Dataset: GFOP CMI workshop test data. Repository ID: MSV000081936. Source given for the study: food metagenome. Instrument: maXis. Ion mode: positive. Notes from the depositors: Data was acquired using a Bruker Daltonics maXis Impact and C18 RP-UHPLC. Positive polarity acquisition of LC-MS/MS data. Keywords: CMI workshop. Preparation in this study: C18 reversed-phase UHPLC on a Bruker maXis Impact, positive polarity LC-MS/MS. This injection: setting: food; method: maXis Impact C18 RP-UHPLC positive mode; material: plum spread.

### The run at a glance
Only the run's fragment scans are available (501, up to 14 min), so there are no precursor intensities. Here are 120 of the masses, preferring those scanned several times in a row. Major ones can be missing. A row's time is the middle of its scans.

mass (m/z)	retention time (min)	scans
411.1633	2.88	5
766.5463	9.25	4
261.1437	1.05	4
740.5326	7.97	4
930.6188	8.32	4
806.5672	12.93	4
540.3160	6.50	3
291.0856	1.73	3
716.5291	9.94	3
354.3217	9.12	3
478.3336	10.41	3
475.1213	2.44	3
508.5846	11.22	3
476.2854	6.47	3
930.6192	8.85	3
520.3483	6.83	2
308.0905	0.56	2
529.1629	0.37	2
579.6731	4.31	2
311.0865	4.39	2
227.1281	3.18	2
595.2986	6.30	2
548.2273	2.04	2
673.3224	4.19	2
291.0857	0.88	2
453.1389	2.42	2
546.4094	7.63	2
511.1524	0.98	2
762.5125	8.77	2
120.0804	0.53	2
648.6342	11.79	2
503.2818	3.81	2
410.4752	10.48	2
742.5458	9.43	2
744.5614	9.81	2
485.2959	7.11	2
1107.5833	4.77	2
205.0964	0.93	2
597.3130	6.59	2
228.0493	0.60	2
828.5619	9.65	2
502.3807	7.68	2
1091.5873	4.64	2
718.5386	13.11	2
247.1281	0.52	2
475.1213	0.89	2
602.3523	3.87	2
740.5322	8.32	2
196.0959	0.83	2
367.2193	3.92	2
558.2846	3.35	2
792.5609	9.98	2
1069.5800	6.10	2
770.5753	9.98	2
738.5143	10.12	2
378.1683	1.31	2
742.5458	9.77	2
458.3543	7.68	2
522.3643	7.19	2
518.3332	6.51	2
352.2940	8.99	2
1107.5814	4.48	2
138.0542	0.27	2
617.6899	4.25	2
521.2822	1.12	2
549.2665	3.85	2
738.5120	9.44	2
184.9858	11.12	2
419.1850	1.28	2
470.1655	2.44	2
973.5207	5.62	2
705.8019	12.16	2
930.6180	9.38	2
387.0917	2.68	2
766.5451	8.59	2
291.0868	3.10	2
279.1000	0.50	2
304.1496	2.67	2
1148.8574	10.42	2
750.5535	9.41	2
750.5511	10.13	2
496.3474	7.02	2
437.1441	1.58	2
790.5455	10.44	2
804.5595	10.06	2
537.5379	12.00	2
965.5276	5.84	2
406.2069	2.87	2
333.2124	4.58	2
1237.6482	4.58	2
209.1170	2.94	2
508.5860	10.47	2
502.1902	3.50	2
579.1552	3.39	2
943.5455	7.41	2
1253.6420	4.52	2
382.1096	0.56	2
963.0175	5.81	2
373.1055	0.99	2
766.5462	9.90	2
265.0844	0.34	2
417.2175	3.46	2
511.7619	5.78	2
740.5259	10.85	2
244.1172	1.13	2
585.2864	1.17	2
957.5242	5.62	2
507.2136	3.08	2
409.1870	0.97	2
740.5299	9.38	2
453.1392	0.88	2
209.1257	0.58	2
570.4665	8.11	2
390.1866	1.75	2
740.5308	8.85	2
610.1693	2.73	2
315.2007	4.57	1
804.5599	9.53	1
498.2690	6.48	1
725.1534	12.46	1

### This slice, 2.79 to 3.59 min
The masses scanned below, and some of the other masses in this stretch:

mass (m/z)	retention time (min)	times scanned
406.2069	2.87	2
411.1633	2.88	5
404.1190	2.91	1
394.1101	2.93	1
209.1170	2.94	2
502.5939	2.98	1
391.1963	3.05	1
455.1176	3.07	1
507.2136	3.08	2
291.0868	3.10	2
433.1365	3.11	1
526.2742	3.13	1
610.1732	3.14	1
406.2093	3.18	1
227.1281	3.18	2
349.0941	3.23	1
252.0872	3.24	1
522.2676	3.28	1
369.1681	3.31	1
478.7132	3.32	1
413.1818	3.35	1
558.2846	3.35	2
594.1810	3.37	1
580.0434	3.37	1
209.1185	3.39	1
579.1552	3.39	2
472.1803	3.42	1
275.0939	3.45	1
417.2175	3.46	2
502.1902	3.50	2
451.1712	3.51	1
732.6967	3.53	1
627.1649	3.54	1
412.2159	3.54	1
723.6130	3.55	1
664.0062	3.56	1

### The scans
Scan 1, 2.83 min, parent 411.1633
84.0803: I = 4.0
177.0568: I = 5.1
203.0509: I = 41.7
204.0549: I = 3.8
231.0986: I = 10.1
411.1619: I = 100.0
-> Ion formula probably C18H28NaO9+. Estimated probability 0.89.
Annotated peaks:
203.0509 C6H12NaO6+
231.0986 C12H16NaO3+
411.1619 C18H28NaO9+ (precursor)

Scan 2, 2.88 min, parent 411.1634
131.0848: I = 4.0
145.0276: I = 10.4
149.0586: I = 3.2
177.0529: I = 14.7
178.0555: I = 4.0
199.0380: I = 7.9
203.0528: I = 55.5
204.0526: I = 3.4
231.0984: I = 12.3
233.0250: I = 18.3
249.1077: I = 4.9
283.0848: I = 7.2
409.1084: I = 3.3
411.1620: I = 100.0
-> Ion formula probably C18H28NaO9+. Estimated probability 0.70.
Annotated peaks:
131.0848 C10H11+
145.0276 C9H5O2+
149.0586 C9H9O2+
199.0380 C12H7O3+
231.0984 C12H16NaO3+
233.0250 C6H10NaO8+
249.1077 C12H18NaO4+
411.1620 C18H28NaO9+ (precursor)

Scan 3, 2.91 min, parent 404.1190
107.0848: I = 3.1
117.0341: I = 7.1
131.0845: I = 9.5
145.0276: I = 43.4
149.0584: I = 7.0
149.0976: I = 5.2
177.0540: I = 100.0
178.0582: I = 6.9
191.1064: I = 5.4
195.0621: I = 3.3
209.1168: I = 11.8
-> Likely O-Feruloylgalactaric acid, COc1cc(C=CC(=O)OC(C(=O)O)C(O)C(O)C(O)C(=O)O)ccc1O (C16H18O11, [M+NH4]+). Estimated probability 0.80. Likely class: Organooxygen compounds.
Ranked candidates for C16H18O11 [M+NH4]+:
0.80 O-Feruloylgalactaric acid, COc1cc(C=CC(=O)OC(C(=O)O)C(O)C(O)C(O)C(=O)O)ccc1O
0.20 not listed
Annotated peaks:
117.0341 C8H5O+
131.0845 C10H11+
145.0276 C9H5O2+
149.0584 C9H9O2+ (piece *C=Cc1ccc(O)c(OC)c1)
177.0540 C10H9O3+ feruloyl acylium
191.1064 C12H15O2+
209.1168 C12H17O3+

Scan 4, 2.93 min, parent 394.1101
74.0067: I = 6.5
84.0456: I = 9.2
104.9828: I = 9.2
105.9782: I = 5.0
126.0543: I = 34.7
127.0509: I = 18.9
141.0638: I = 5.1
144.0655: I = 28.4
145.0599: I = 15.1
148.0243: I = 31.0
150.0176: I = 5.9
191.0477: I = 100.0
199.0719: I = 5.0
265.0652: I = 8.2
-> Ion formula probably C14H24N3O6S2+. Estimated probability 0.67.
Ranked candidates for C14H23N3O6S2 [M+H]+:
0.13 C=CCSSCC(NC(=O)CCC(N)C(=O)O)C(=O)NC(C)C(=O)O (in silico)
0.87 not listed
Annotated peaks:
74.0067 C2H4NS+
126.0543 C6H8NO2+
127.0509 C5H7N2O2+
144.0655 C6H10NO3+
145.0599 C5H9N2O3+
150.0176 C7H4NO3+
199.0719 C8H11N2O4+
265.0652 C9H17N2O3S2+

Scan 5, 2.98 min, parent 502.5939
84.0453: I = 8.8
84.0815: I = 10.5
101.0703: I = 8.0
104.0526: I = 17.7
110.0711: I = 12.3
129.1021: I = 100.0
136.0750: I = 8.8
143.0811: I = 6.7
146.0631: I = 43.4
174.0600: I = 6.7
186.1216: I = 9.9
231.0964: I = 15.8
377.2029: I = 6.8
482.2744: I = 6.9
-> Fragments with one fitting formula: 101.0703 C4H9N2O+, 84.0815 C5H10N+, 84.0453 C4H6NO+.

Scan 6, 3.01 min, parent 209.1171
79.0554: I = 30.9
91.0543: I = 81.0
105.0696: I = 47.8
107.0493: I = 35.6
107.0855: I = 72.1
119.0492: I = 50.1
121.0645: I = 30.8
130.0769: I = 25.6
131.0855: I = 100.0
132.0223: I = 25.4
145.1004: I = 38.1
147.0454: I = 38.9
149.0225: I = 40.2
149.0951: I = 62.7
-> The ion is C12H17O3+. Estimated probability 1.00.
Annotated peaks:
79.0554 C6H7+
91.0543 C7H7+
105.0696 C8H9+
107.0493 C7H7O+
107.0855 C8H11+
119.0492 C8H7O+
121.0645 C8H9O+
131.0855 C10H11+
145.1004 C11H13+
149.0951 C10H13O+

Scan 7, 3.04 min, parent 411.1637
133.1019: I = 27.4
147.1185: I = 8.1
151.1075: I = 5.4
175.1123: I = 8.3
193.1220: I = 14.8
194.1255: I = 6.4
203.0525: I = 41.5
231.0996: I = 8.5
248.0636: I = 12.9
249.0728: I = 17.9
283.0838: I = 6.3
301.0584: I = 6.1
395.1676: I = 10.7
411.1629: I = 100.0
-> Ion C18H28NaO9+, likely [M+Na]+ of C18H28O9; structure open. Estimated probability 0.86.
Annotated peaks:
133.1019 C10H13+
151.1075 C8H16NaO+
175.1123 C12H15O+
193.1220 C12H17O2+
203.0525 C6H12NaO6+
231.0996 C12H16NaO3+
249.0728 C11H14NaO5+
411.1629 C18H28NaO9+ (precursor)

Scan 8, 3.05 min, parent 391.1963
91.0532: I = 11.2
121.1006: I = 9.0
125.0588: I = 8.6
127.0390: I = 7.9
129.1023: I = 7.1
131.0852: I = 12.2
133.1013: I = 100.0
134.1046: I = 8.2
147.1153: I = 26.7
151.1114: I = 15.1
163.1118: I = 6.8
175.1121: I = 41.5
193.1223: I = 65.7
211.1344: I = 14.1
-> Ion C18H31O9+, likely [M+H]+ of C18H30O9; structure open. Estimated probability 0.95.
Annotated peaks:
91.0532 C7H7+
121.1006 C9H13+
125.0588 C7H9O2+
127.0390 C6H7O3+
131.0852 C10H11+
133.1013 C10H13+
147.1153 C11H15+
151.1114 C10H15O+
163.1118 C11H15O+
175.1121 C12H15O+
193.1223 C12H17O2+

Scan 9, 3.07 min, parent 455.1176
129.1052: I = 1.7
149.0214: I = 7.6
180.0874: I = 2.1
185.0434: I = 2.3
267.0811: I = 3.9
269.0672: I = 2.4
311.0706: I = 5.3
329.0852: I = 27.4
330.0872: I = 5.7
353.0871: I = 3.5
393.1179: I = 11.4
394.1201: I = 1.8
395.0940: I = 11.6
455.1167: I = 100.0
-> Licoagroside B, C18H24O12, [M+Na]+, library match (level 2). SMILES Cc1occc(=O)c1OC1OC(COC(=O)CC(C)(O)CC(=O)O)C(O)C(O)C1O Isomers are not excluded.
Annotated peaks:
149.0214 C6H6NaO3+
185.0434 C8H9O5+
267.0811 C11H16NaO6+
269.0672 C12H13O7+
311.0706 C12H16NaO8+
353.0871 C16H17O9+
393.1179 C17H22NaO9+
395.0940 C16H20NaO10+
455.1167 C18H24NaO12+ (precursor)

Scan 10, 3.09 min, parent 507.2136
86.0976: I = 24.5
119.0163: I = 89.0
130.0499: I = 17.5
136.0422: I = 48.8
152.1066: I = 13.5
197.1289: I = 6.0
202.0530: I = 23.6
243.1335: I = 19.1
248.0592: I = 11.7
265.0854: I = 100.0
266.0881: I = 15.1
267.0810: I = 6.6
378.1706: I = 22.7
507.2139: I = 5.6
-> Ion C20H35N4O9S+, likely [M+H]+ of C20H34N4O9S; structure open. Estimated probability 0.98. Likely class: Carboxylic acids and derivatives.
Ranked candidates for C20H34N4O9S [M+H]+:
0.18 CSCC(NC(=O)CCC(NC(=O)C(CC(C)C)NC(=O)CCC(N)C(=O)O)C(=O)O)C(=O)O (in silico)
0.82 not listed
Annotated peaks:
119.0163 C4H7O2S+
130.0499 C5H8NO3+
136.0422 C4H10NO2S+
152.1066 C9H14NO+
197.1289 C10H17N2O2+
202.0530 C8H12NO3S+
243.1335 C11H19N2O4+
507.2139 C20H35N4O9S+ (precursor)

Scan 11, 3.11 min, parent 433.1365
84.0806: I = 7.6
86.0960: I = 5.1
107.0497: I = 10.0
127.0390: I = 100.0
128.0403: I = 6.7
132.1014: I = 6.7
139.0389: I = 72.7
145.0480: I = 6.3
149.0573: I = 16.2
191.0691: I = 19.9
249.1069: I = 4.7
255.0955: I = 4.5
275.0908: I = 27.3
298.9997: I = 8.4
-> Comes out with scan 9, and together they fit one molecule, C18H24O12, as [M+Na]+ there and [M+H]+ here. Tentatively Licoagroside B, Cc1occc(=O)c1OC1OC(COC(=O)CC(C)(O)CC(=O)O)C(O)C(O)C1O or a related isomer (C18H24O12, [M+H]+). This ion alone may not settle the call. Estimated probability 0.55.
Annotated peaks:
107.0497 C7H7O+
127.0390 C6H7O3+
139.0389 C7H7O3+
145.0480 C6H9O4+
191.0691 C11H11O3+
275.0908 C15H15O5+

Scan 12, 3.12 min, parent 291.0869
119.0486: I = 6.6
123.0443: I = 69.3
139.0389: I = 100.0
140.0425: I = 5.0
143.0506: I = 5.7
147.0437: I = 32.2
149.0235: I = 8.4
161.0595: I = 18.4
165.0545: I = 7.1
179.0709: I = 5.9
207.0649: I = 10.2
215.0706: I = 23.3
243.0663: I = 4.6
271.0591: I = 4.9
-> C15H14O6, seen as [M+H]+. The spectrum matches epicatechin, Oc1cc(O)c2c(c1)OC(c1ccc(O)c(O)c1)C(O)C2 (MSI level 2). Alternative with the same formula: 3`,4,4`,5,7-Pentahydroxyflavan (Oc1cc(O)c2c(c1)OC(c1ccc(O)c(O)c1)CC2O).
Annotated peaks:
119.0486 C8H7O+
123.0443 C7H7O2+
139.0389 C7H7O3+
147.0437 C9H7O2+
161.0595 C10H9O2+
165.0545 C9H9O3+
179.0709 C10H11O3+
207.0649 C11H11O4+

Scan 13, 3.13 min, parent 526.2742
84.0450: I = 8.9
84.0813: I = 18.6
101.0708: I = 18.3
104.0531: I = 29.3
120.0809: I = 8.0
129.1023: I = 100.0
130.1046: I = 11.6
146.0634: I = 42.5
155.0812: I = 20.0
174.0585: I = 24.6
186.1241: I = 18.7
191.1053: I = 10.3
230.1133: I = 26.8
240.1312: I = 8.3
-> Fragments with one fitting formula: 120.0809 C8H10N+, 101.0708 C4H9N2O+, 84.0813 C5H10N+, 84.0450 C4H6NO+. Often a marker: 84.0813 (lysine or pipecolate immonium); isomers are possible.

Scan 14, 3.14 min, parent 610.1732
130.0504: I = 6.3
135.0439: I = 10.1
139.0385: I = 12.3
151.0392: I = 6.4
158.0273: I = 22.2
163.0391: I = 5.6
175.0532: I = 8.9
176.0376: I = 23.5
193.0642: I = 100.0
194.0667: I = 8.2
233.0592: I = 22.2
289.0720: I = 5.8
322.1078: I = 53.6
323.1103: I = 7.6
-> Tentative formulas, best first: C20H37NO18P+, score 0.36.

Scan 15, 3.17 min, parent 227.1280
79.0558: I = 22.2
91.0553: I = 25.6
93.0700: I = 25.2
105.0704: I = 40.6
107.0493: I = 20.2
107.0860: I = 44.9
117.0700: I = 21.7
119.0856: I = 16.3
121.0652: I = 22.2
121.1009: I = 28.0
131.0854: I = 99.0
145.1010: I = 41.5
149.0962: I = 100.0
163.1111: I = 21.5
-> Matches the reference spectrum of 12-hydroxyjasmonic acid. Formula C12H18O4, ion [M+H]+, structure O=C(O)CC1CCC(=O)C1CC=CCCO.
Annotated peaks:
91.0553 C7H7+
93.0700 C7H9+
105.0704 C8H9+
107.0493 C7H7O+
107.0860 C8H11+
117.0700 C9H9+
119.0856 C9H11+
121.0652 C8H9O+
121.1009 C9H13+
131.0854 C10H11+
145.1010 C11H13+
149.0962 C10H13O+
163.1111 C11H15O+

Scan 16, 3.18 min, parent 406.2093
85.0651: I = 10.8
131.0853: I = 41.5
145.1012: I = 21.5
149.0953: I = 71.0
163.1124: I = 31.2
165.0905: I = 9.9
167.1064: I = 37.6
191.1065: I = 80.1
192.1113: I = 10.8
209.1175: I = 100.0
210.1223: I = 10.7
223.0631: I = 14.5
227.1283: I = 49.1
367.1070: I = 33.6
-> [M+NH4]+ of C18H28O9; probably 12:4+3O fatty acyl hexoside, O=C(O)CC1CCC(=O)C1CC=CCCOC1OC(CO)C(O)C(O)C1O or a near isomer. Estimated probability 0.71.
Ranked candidates for C18H28O9 [M+NH4]+:
0.11 12:4+3O fatty acyl hexoside, O=C(O)CC1CCC(=O)C1CC=CCCOC1OC(CO)C(O)C(O)C1O
0.06 CC=CC(CC1C(=O)CCC1CC(=O)O)OC1OC(CO)C(O)C(O)C1O
0.04 beta-Glucopyranosyl-11-hydroxyjasmonic acid, CC(C=CCC1C(=O)CCC1CC(=O)O)OC1OC(CO)C(O)C(O)C1O
0.03 O=C(O)CC1CCC(=O)C1CC=CCCOC1C(CO)OC(O)C(O)C1O
0.76 not listed
Annotated peaks:
85.0651 C5H9O+
131.0853 C10H11+
145.1012 C11H13+
149.0953 C10H13O+
163.1124 C11H15O+
165.0905 C10H13O2+
167.1064 C10H15O2+
191.1065 C12H15O2+
209.1175 C12H17O3+
227.1283 C12H19O4+

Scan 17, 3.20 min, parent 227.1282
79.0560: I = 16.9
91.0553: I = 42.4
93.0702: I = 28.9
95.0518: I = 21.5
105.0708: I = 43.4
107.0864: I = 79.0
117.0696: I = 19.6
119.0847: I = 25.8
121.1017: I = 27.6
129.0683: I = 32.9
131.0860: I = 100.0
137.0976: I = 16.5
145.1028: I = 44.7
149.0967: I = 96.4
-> Neutral formula C12H18O4 ([M+H]+); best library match 12-hydroxyjasmonic acid, SMILES O=C(O)CC1CCC(=O)C1CC=CCCO.
Annotated peaks:
91.0553 C7H7+
93.0702 C7H9+
105.0708 C8H9+
107.0864 C8H11+
117.0696 C9H9+
119.0847 C9H11+
121.1017 C9H13+
129.0683 C10H9+
131.0860 C10H11+
149.0967 C10H13O+

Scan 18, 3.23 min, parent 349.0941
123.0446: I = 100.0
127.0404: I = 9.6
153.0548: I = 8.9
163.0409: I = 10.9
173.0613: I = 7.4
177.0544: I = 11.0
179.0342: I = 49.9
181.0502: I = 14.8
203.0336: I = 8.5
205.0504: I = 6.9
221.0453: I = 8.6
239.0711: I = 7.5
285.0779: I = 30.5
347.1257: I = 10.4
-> Ion C17H17O8+, likely [M+H]+ of C17H16O8; structure open. Estimated probability 0.96.
Ranked candidates for C17H16O8 [M+H]+:
0.27 Dryopteric acid, O=C(O)CC1c2c(O)cc(O)cc2OC(c2ccc(O)c(O)c2)C1O
0.73 not listed
Annotated peaks:
123.0446 C7H7O2+
153.0548 C8H9O3+
177.0544 C10H9O3+
179.0342 C9H7O4+
181.0502 C9H9O4+
203.0336 C11H7O4+
205.0504 C11H9O4+
221.0453 C11H9O5+
239.0711 C15H11O3+

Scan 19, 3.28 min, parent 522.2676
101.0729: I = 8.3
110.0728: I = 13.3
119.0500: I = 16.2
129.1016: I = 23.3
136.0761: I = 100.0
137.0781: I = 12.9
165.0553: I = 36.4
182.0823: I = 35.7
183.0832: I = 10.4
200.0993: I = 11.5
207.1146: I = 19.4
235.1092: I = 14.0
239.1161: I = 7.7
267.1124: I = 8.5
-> No annotation.

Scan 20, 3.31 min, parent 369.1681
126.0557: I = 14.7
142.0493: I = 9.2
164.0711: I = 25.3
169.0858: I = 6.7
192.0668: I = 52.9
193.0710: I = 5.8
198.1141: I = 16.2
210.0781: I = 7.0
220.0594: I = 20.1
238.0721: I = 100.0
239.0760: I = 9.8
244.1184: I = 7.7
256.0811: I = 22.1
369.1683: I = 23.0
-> Ion C17H25N2O7+, likely [M+H]+ of C17H24N2O7; structure open. Estimated probability 0.86. Likely class: Carboxylic acids and derivatives.
Annotated peaks:
126.0557 C6H8NO2+
142.0493 C6H8NO3+
164.0711 C9H10NO2+
169.0858 C9H13O3+
220.0594 C11H10NO4+
238.0721 C11H12NO5+
244.1184 C11H18NO5+
256.0811 C11H14NO6+
369.1683 C17H25N2O7+ (precursor)

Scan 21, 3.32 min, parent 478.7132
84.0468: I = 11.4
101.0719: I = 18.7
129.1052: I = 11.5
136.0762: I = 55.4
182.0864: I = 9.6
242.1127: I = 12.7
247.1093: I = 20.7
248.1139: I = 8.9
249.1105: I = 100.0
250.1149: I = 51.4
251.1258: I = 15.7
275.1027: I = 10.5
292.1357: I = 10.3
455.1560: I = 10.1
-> Fragments with one fitting formula: 136.0762 C8H10NO+, 101.0719 C4H9N2O+. Often a marker: 136.0762 (tyrosine immonium); isomers are possible.

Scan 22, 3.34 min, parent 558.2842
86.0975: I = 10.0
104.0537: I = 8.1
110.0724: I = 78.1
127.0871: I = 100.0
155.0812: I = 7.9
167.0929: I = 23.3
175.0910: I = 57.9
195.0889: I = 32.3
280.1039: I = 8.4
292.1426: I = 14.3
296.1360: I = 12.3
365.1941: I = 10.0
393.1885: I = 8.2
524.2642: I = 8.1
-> Ion formula probably C23H40N7O9+. The call may need more than this one scan. Estimated probability 0.62.
Annotated peaks:
86.0975 C5H12N+
127.0871 C6H11N2O+
155.0812 C7H11N2O2+
167.0929 C7H11N4O+
292.1426 C18H18N3O+

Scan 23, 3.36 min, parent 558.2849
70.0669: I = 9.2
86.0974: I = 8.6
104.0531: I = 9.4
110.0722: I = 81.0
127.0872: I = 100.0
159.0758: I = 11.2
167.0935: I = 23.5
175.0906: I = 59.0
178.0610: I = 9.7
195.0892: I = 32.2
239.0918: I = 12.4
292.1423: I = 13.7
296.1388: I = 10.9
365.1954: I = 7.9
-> Ion formula probably C23H40N7O9+. The call may need more than this one scan. Estimated probability 0.59.
Annotated peaks:
86.0974 C5H12N+
127.0872 C6H11N2O+
159.0758 C6H11N2O3+
178.0610 C8H8N3O2+
292.1423 C18H18N3O+
296.1388 C17H18N3O2+

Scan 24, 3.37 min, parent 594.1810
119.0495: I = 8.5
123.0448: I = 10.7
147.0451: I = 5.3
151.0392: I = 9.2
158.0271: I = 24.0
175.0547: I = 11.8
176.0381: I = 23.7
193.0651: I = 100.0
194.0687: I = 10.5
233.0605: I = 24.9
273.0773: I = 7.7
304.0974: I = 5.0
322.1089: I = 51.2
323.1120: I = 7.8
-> Fragments with one fitting formula: 123.0448 C7H7O2+.

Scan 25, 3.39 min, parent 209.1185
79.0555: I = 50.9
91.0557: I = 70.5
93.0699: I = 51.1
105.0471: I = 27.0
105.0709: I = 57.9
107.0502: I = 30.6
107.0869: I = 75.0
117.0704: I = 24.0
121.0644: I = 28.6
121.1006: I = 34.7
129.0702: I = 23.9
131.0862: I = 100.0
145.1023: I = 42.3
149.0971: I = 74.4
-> The ion is C12H17O3+. Estimated probability 1.00.
Annotated peaks:
93.0699 C7H9+
105.0709 C8H9+
107.0502 C7H7O+
117.0704 C9H9+
121.0644 C8H9O+
121.1006 C9H13+
129.0702 C10H9+
131.0862 C10H11+

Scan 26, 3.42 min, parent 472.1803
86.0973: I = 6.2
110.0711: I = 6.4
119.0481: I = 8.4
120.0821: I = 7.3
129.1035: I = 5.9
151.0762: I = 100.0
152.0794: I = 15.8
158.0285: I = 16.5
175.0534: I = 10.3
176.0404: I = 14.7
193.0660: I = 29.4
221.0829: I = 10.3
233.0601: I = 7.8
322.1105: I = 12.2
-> Fragments with one fitting formula: 86.0973 C5H12N+.

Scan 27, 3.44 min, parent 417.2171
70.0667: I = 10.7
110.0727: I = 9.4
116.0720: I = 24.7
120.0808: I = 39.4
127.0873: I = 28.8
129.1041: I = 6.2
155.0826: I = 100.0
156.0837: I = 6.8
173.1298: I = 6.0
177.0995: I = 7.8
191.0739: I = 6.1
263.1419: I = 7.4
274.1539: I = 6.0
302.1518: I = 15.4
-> Ion C21H29N4O5+, likely [M+H]+ of C21H28N4O5; structure open.

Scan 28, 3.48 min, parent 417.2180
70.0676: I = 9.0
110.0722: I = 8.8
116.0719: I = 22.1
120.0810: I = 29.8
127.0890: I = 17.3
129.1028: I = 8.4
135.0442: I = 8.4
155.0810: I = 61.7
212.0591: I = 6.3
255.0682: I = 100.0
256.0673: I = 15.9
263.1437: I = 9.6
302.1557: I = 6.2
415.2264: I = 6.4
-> Tentative formulas, best first: C26H29N2O3+, score 0.08. Fragments with one fitting formula: 129.1028 C6H13N2O+, 120.0810 C8H10N+. Often a marker: 120.0810 (phenylalanine immonium); isomers are possible.

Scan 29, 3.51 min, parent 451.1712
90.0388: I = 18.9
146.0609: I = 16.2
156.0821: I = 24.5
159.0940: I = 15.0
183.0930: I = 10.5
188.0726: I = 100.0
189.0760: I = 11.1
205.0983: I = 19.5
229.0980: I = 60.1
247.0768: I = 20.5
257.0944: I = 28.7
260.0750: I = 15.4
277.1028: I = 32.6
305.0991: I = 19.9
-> Not annotated.

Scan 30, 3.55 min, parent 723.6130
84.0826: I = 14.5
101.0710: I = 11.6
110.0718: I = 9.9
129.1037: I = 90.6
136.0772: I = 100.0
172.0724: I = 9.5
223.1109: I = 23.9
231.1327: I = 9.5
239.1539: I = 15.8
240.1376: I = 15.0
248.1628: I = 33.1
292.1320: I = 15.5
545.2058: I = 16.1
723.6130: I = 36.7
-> Fragments with one fitting formula: 101.0710 C4H9N2O+.

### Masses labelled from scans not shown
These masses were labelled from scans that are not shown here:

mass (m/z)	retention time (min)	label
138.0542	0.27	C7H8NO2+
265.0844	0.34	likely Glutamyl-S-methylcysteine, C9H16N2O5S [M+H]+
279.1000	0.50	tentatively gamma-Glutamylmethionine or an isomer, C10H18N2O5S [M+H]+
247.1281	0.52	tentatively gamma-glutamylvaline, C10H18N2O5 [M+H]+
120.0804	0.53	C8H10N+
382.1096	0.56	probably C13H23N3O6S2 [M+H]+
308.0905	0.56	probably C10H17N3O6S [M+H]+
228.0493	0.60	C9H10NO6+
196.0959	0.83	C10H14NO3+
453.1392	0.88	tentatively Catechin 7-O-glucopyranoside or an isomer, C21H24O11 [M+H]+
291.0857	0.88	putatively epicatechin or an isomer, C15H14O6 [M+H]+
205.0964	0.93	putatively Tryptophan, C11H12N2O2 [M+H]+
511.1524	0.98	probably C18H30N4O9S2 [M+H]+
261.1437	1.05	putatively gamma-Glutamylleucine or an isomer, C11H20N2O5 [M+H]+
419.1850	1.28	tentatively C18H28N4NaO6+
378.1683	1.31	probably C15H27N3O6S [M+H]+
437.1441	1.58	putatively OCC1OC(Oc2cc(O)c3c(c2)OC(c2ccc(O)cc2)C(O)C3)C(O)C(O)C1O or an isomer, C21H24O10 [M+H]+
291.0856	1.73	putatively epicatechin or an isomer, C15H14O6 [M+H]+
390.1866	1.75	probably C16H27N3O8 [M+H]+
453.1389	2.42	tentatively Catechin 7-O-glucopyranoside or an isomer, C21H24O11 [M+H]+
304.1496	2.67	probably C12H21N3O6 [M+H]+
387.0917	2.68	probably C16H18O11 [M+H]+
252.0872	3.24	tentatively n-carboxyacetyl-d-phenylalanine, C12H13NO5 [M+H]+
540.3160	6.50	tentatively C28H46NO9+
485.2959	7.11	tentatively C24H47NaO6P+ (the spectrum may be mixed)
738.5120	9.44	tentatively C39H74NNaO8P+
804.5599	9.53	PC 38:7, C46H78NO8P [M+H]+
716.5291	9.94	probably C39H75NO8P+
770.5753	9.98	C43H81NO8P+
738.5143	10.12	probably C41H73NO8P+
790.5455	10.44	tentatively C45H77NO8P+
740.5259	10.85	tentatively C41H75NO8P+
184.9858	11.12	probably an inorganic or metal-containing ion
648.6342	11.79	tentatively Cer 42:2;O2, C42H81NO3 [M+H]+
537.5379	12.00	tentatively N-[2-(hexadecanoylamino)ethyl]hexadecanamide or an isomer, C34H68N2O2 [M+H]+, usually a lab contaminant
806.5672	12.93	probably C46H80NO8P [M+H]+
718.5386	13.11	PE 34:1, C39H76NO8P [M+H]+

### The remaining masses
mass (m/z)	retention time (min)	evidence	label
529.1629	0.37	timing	probably [2M+H]+ of the molecule that gives 265.0844 (likely Glutamyl-S-methylcysteine)
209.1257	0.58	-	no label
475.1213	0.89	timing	probably [M+Na]+ of the molecule that gives 453.1392 (tentatively Catechin 7-O-glucopyranoside or an isomer)
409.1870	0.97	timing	probably [2M+H]+ of the molecule that gives 205.0964 (putatively Tryptophan)
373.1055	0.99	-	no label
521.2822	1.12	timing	probably [2M+H]+ of the molecule that gives 261.1437 (putatively gamma-Glutamylleucine or an isomer)
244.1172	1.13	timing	probably [M+H-NH3]+ of the molecule that gives 261.1437 (putatively gamma-Glutamylleucine or an isomer)
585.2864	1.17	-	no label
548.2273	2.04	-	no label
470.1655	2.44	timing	probably [M+NH4]+ of the molecule that gives 453.1389 (tentatively Catechin 7-O-glucopyranoside or an isomer)
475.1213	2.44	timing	probably [M+Na]+ of the molecule that gives 453.1389 (tentatively Catechin 7-O-glucopyranoside or an isomer)
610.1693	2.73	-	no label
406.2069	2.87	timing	probably [M+NH4]+ of the molecule that gives 411.1633 (C18H28O9)
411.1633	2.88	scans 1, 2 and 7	probably C18H28O9 [M+Na]+
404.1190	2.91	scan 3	likely O-Feruloylgalactaric acid, C16H18O11 [M+NH4]+
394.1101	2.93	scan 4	tentatively C14H24N3O6S2+
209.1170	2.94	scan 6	C12H17O3+
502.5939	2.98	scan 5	no label
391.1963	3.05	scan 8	probably C18H30O9 [M+H]+
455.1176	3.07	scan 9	putatively Licoagroside B or an isomer, C18H24O12 [M+Na]+
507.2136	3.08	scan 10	probably C20H34N4O9S [M+H]+
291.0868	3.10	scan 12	putatively epicatechin or an isomer, C15H14O6 [M+H]+
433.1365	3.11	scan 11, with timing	probably [M+H]+ of the molecule that gives 455.1176 (putatively Licoagroside B or an isomer)
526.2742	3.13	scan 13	no label
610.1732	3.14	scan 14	no label
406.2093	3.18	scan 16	likely 12:4+3O fatty acyl hexoside or an isomer, C18H28O9 [M+NH4]+
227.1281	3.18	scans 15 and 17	putatively 12-hydroxyjasmonic acid, C12H18O4 [M+H]+
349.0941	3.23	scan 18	probably C17H16O8 [M+H]+
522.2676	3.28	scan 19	no label
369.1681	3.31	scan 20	probably C17H24N2O7 [M+H]+
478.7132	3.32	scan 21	no label
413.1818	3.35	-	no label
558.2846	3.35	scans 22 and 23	tentatively C23H40N7O9+
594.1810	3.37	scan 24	no label
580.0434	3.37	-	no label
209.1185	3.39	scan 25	C12H17O3+
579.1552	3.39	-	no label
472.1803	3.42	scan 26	no label
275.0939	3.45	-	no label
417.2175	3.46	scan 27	probably C21H28N4O5 [M+H]+
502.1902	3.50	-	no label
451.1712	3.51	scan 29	no label
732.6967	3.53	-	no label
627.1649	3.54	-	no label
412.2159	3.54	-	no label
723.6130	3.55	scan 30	no label
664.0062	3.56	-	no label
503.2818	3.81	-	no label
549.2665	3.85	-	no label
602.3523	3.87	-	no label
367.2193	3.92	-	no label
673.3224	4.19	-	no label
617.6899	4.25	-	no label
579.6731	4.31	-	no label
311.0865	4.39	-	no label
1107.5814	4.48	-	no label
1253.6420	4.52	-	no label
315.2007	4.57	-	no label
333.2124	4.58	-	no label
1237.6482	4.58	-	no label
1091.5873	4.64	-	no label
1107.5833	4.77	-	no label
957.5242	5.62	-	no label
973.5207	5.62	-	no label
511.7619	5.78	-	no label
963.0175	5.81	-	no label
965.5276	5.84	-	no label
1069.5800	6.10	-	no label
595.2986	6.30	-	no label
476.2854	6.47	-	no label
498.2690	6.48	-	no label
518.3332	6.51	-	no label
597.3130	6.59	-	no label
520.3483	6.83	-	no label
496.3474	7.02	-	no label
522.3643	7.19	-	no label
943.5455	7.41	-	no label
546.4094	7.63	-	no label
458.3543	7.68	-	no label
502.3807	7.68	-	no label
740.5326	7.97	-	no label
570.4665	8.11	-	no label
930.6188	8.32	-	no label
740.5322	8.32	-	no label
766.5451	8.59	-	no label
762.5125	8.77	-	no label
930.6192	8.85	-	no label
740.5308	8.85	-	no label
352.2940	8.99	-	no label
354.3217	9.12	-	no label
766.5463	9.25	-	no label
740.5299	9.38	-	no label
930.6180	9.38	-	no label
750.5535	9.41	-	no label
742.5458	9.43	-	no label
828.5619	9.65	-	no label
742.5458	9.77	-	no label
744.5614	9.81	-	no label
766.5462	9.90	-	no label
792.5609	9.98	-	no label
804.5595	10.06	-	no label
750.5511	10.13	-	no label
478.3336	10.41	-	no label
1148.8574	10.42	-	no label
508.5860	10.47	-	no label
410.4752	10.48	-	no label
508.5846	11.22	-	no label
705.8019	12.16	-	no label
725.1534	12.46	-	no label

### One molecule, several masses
- At 0.34 min, 2 masses probably come from one molecule, likely Glutamyl-S-methylcysteine (C9H16N2O5S): 265.0844 [M+H]+ and 529.1629 [2M+H]+.
- At 0.88 min, 2 masses probably come from one molecule, tentatively Catechin 7-O-glucopyranoside or an isomer (C21H24O11): 453.1392 [M+H]+ and 475.1213 [M+Na]+.
- At 0.93 min, 2 masses probably come from one molecule, putatively Tryptophan (C11H12N2O2): 205.0964 [M+H]+ and 409.1870 [2M+H]+.
- At 1.05 min, 3 masses probably come from one molecule, putatively gamma-Glutamylleucine or an isomer (C11H20N2O5): 261.1437 [M+H]+, 521.2822 [2M+H]+ and 244.1172 [M+H-NH3]+.
- At 2.42 min, 3 masses probably come from one molecule, tentatively Catechin 7-O-glucopyranoside or an isomer (C21H24O11): 453.1389 [M+H]+, 475.1213 [M+Na]+ and 470.1655 [M+NH4]+.
- At 2.88 min, 2 masses probably come from one molecule, C18H28O9: 411.1633 [M+Na]+ and 406.2069 [M+NH4]+.
- At 3.07 min, 2 masses probably come from one molecule, putatively Licoagroside B or an isomer (C18H24O12): 455.1176 [M+Na]+ and 433.1365 [M+H]+.